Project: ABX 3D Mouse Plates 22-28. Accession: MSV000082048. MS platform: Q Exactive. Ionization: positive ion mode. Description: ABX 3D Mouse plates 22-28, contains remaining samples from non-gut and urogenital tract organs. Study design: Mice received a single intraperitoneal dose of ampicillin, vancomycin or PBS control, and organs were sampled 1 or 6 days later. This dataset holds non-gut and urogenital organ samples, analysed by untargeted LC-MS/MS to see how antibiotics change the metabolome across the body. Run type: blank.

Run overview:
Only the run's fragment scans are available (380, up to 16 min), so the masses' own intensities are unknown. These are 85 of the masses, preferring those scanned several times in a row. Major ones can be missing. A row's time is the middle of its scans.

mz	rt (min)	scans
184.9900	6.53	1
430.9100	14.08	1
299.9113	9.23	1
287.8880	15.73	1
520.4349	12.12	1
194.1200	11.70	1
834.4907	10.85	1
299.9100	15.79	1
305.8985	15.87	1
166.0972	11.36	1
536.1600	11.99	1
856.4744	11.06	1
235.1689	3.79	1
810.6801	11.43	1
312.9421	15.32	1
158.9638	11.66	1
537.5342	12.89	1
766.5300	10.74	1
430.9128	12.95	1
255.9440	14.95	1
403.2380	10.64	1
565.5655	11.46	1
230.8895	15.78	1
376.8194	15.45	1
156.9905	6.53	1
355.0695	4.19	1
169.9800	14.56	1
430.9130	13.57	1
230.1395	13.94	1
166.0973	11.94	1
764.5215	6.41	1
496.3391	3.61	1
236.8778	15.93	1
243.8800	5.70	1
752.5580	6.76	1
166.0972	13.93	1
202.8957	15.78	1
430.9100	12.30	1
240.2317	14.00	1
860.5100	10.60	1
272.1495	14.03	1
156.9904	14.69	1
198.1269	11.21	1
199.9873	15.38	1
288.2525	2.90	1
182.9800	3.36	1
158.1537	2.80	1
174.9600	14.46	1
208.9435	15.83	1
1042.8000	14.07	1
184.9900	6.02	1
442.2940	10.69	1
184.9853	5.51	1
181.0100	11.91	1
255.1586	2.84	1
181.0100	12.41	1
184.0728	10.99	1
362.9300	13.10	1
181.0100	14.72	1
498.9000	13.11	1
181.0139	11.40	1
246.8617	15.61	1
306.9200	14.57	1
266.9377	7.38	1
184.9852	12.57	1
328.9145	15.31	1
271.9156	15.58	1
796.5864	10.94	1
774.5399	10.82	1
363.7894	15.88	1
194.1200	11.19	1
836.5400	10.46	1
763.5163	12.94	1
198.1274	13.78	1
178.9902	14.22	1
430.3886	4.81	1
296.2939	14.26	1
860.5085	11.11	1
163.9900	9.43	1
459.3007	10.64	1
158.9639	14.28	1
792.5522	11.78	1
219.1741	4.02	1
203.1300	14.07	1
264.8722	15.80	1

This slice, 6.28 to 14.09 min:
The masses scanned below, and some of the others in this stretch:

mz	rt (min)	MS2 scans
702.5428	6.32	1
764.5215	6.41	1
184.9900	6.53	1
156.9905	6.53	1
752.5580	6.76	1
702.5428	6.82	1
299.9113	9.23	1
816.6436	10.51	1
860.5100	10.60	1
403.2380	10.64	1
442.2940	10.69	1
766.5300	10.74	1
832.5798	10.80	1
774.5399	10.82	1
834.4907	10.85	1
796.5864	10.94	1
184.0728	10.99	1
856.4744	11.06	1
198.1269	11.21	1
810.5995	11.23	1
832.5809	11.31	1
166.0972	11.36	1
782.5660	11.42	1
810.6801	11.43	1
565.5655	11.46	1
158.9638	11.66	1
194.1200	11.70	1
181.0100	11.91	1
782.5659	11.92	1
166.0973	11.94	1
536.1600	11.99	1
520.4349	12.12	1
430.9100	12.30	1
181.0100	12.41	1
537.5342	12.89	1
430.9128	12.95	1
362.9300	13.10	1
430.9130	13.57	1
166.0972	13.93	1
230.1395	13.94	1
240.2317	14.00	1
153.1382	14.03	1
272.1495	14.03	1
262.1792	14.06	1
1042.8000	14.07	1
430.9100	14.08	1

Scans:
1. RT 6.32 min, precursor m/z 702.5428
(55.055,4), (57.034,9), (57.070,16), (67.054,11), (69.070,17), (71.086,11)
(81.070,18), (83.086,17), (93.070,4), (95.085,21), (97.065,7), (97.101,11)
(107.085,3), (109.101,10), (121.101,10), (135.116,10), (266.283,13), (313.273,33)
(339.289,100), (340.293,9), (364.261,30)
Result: The ion is C39H77NO7P+. Class: Glycerophospholipids.
Peak assignments: 55.055 C4H7+ | 57.034 C3H5O+ | 57.070 C4H9+ | 67.054 C5H7+ | 69.070 C5H9+ | 71.086 C5H11+ | 81.070 C6H9+ | 83.086 C6H11+ | 93.070 C7H9+ | 95.085 C7H11+ | 97.065 C6H9O+ | 97.101 C7H13+ | 109.101 C8H13+ | 121.101 C9H13+ | 135.116 C10H15+ | 266.283 C18H36N+ | 313.273 C19H37O3+ | 339.289 C21H39O3+ | 364.261 C18H39NO4P+

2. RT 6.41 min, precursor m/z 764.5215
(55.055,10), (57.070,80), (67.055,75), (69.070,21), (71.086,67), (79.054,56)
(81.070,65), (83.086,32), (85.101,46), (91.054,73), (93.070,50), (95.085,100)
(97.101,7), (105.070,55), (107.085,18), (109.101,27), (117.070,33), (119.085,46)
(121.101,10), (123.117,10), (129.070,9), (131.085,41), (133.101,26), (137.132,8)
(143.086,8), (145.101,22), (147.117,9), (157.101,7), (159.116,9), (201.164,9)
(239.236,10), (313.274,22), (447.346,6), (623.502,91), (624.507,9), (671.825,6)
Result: [M+H]+ of PE 38:6, C43H74NO8P (rule-based lipid annotation).
Peak assignments: 55.055 C4H7+ | 57.070 C4H9+ | 67.055 C5H7+ | 69.070 C5H9+ | 71.086 C5H11+ | 79.054 C6H7+ | 81.070 C6H9+ | 83.086 C6H11+ | 85.101 C6H13+ | 91.054 C7H7+ | 93.070 C7H9+ | 95.085 C7H11+ | 97.101 C7H13+ | 105.070 C8H9+ | 107.085 C8H11+ | 109.101 C8H13+ | 117.070 C9H9+ | 119.085 C9H11+ | 121.101 C9H13+ | 123.117 C9H15+ | 129.070 C10H9+ | 131.085 C10H11+ | 133.101 C10H13+ | 137.132 C10H17+ | 143.086 C11H11+ | 145.101 C11H13+ | 147.117 C11H15+ | 157.101 C12H13+ | 159.116 C12H15+ | 201.164 C15H21+ | 239.236 C16H31O+ | 313.274 C19H37O3+ | 447.346 C28H47O4+

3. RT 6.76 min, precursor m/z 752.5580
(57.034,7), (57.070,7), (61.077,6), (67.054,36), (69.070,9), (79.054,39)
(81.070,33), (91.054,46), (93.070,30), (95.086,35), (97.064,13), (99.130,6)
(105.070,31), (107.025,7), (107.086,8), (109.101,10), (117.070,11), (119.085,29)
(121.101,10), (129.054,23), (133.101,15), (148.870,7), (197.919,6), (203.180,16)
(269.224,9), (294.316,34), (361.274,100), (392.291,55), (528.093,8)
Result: The ion is C43H79NO7P+. Class: Glycerophospholipids.
Peak assignments: 57.034 C3H5O+ | 57.070 C4H9+ | 67.054 C5H7+ | 69.070 C5H9+ | 79.054 C6H7+ | 81.070 C6H9+ | 91.054 C7H7+ | 93.070 C7H9+ | 95.086 C7H11+ | 97.064 C6H9O+ | 105.070 C8H9+ | 107.086 C8H11+ | 109.101 C8H13+ | 117.070 C9H9+ | 119.085 C9H11+ | 121.101 C9H13+ | 129.054 C6H9O3+ | 133.101 C10H13+ | 203.180 C15H23+ | 294.316 C20H40N+ | 361.274 C23H37O3+ | 392.291 C20H43NO4P+

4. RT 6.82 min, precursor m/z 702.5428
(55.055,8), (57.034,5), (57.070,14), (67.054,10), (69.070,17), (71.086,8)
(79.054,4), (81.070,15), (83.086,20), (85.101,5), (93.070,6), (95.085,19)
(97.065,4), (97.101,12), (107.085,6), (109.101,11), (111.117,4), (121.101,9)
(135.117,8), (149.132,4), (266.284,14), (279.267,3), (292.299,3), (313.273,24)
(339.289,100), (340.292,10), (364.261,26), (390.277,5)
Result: The ion is C39H77NO7P+. Class: Glycerophospholipids.
Peak assignments: 55.055 C4H7+ | 57.034 C3H5O+ | 57.070 C4H9+ | 67.054 C5H7+ | 69.070 C5H9+ | 71.086 C5H11+ | 79.054 C6H7+ | 81.070 C6H9+ | 83.086 C6H11+ | 85.101 C6H13+ | 93.070 C7H9+ | 95.085 C7H11+ | 97.101 C7H13+ | 107.085 C8H11+ | 109.101 C8H13+ | 121.101 C9H13+ | 135.117 C10H15+ | 149.132 C11H17+ | 266.284 C18H36N+ | 313.273 C19H37O3+ | 339.289 C21H39O3+ | 364.261 C18H39NO4P+ | 390.277 C20H41NO4P+

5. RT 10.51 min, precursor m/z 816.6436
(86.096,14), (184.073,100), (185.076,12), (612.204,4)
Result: Level 3: PC 38:1 | C46H90NO8P | [M+H]+.
Peak assignments: 86.096 C5H12N+ | 184.073 C5H15NO4P+

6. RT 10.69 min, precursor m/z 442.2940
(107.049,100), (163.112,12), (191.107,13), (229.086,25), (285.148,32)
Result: Likely formula C27H36O4 ([M+NH4]+, ion C27H40NO4+). Class: Benzene and substituted derivatives.
Peak assignments: 107.049 C7H7O+ | 163.112 C11H15O+ | 191.107 C12H15O2+ | 229.086 C14H13O3+ | 285.148 C18H21O3+

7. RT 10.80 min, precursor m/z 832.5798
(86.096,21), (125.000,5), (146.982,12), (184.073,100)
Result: Likely formula C48H82NO8P ([M+H]+, ion C48H83NO8P+). Class: Glycerophospholipids.
Peak assignments: 86.096 C5H12N+ | 125.000 C2H6O4P+ | 184.073 C5H15NO4P+

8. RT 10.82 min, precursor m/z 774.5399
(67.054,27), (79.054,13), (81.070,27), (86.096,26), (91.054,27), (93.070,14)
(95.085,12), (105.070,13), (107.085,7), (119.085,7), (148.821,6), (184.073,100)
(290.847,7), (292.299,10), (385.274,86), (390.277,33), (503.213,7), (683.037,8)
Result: The ion is C45H77NO7P+. Class: Glycerophospholipids.
Peak assignments: 67.054 C5H7+ | 79.054 C6H7+ | 81.070 C6H9+ | 86.096 C5H12N+ | 91.054 C7H7+ | 93.070 C7H9+ | 95.085 C7H11+ | 105.070 C8H9+ | 107.085 C8H11+ | 119.085 C9H11+ | 184.073 C5H15NO4P+ | 292.299 C20H38N+ | 385.274 C25H37O3+

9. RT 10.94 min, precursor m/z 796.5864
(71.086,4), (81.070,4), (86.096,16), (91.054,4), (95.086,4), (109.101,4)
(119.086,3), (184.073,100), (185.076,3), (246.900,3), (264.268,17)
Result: The ion is C45H83NO8P+. Class: Glycerophospholipids.
Peak assignments: 81.070 C6H9+ | 86.096 C5H12N+ | 91.054 C7H7+ | 95.086 C7H11+ | 109.101 C8H13+ | 184.073 C5H15NO4P+ | 264.268 C18H34N+

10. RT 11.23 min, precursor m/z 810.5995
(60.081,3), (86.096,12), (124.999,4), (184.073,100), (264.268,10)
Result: [M+H]+ of PC 38:4, C46H84NO8P (rule-based lipid annotation).
Peak assignments: 86.096 C5H12N+ | 124.999 C2H6O4P+ | 184.073 C5H15NO4P+ | 264.268 C18H34N+

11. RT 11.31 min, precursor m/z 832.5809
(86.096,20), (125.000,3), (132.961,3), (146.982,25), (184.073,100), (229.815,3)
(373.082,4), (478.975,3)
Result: Likely formula C48H82NO8P ([M+H]+, ion C48H83NO8P+). Class: Glycerophospholipids.
Peak assignments: 86.096 C5H12N+ | 184.073 C5H15NO4P+

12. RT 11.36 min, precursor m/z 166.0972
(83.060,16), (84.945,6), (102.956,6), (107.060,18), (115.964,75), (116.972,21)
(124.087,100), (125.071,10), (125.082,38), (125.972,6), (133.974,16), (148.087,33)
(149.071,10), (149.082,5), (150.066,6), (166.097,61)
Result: Likely formula C8H11N3O ([M+H]+, ion C8H12N3O+).
Peak assignments: 83.060 C4H7N2+ | 107.060 C6H7N2+ | 124.087 C6H10N3+ | 125.071 C6H9N2O+ | 148.087 C8H10N3+ | 149.071 C8H9N2O+ | 150.066 C7H8N3O+ | 166.097 precursor

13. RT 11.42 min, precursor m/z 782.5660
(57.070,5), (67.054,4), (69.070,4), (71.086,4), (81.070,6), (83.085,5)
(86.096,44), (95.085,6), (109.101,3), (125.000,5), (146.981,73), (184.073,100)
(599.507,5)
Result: The ion is C42H82NNaO8P+. Class: Glycerophospholipids.
Peak assignments: 57.070 C4H9+ | 67.054 C5H7+ | 69.070 C5H9+ | 81.070 C6H9+ | 83.085 C6H11+ | 86.096 C5H12N+ | 95.085 C7H11+ | 146.981 C2H5NaO4P+ | 599.507 C39H67O4+

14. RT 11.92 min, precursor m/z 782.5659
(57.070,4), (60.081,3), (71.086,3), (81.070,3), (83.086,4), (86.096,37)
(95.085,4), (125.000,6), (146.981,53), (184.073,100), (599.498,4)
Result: The ion is C42H82NNaO8P+. Class: Glycerophospholipids.
Peak assignments: 86.096 C5H12N+ | 95.085 C7H11+ | 146.981 C2H5NaO4P+

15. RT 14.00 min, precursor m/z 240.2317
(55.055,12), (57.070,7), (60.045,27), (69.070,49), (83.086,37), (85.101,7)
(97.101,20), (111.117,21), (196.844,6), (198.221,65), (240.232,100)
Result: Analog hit: N-(10-hydroxy-10-methylundecyl)acetamide | CC(=O)NCCCCCCCCCC(C)(C)O | [M+H-H2O]+ | delta +14.0157 | +CH2. Ion formula C15H30NO+. Suggests one more CH2 (methylated form or homolog). The scaffold is a hypothesis.
Peak assignments: 55.055 C4H7+ | 57.070 C4H9+ | 60.045 C2H6NO+ | 69.070 C5H9+ | 83.086 C6H11+ | 85.101 C6H13+ | 97.101 C7H13+ | 111.117 C8H15+ | 198.221 C13H28N+ | 240.232 precursor

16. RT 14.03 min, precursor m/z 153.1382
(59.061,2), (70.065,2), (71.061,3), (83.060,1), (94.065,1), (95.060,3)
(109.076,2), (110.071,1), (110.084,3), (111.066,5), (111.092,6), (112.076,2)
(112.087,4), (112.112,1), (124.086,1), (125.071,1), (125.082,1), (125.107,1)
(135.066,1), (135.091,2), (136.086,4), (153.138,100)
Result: The ion is C9H17N2+.
Peak assignments: 59.061 C2H7N2+ | 70.065 C4H8N+ | 71.061 C3H7N2+ | 83.060 C4H7N2+ | 94.065 C6H8N+ | 95.060 C5H7N2+ | 109.076 C6H9N2+ | 111.092 C6H11N2+ | 112.112 C7H14N+ | 125.107 C7H13N2+ | 153.138 precursor

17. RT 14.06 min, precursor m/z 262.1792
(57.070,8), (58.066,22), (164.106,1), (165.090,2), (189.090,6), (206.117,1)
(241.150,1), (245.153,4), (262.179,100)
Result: The ion is C16H24NO2+.
Peak assignments: 57.070 C4H9+ | 58.066 C3H8N+ | 165.090 C10H13O2+ | 189.090 C12H13O2+ | 206.117 C12H16NO2+ | 245.153 C16H21O2+ | 262.179 precursor

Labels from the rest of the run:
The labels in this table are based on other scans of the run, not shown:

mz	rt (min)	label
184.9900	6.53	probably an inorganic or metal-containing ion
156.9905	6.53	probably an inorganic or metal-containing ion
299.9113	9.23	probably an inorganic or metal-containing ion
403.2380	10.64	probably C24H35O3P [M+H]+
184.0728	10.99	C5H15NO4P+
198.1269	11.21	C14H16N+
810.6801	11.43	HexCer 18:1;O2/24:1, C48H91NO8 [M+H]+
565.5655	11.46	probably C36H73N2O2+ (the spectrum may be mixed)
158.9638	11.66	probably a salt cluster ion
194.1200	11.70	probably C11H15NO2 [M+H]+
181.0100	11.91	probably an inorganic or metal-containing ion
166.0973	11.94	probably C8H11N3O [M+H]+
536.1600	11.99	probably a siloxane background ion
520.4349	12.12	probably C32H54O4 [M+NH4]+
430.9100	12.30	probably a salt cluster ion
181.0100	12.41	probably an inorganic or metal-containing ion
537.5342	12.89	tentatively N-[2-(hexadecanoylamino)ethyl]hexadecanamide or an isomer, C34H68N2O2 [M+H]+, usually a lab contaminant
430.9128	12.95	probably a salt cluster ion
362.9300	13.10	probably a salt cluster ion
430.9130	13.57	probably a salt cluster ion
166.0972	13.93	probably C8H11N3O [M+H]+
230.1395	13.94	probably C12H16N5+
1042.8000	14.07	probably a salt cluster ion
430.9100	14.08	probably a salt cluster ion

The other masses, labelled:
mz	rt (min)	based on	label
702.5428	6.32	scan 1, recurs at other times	C39H77NO7P+ (perhaps background, or a peak's tail)
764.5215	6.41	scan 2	PE 38:6, C43H74NO8P [M+H]+
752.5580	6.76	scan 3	C43H79NO7P+
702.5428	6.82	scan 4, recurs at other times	C39H77NO7P+ (perhaps background, or a peak's tail)
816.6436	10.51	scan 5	PC 38:1, C46H90NO8P [M+H]+
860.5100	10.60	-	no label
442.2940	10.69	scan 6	probably C27H36O4 [M+NH4]+
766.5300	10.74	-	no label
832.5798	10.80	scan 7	probably C48H82NO8P [M+H]+
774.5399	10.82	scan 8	C45H77NO7P+
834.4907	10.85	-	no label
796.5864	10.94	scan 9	C45H83NO8P+
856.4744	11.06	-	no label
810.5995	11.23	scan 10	PC 38:4, C46H84NO8P [M+H]+
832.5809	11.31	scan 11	probably C48H82NO8P [M+H]+
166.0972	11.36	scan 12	probably C8H11N3O [M+H]+
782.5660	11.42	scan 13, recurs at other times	C42H82NNaO8P+ (perhaps background, or a peak's tail)
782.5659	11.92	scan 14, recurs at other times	C42H82NNaO8P+ (perhaps background, or a peak's tail)
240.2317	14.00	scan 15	C15H30NO+
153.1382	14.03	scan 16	C9H17N2+
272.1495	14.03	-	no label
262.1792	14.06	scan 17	C16H24NO2+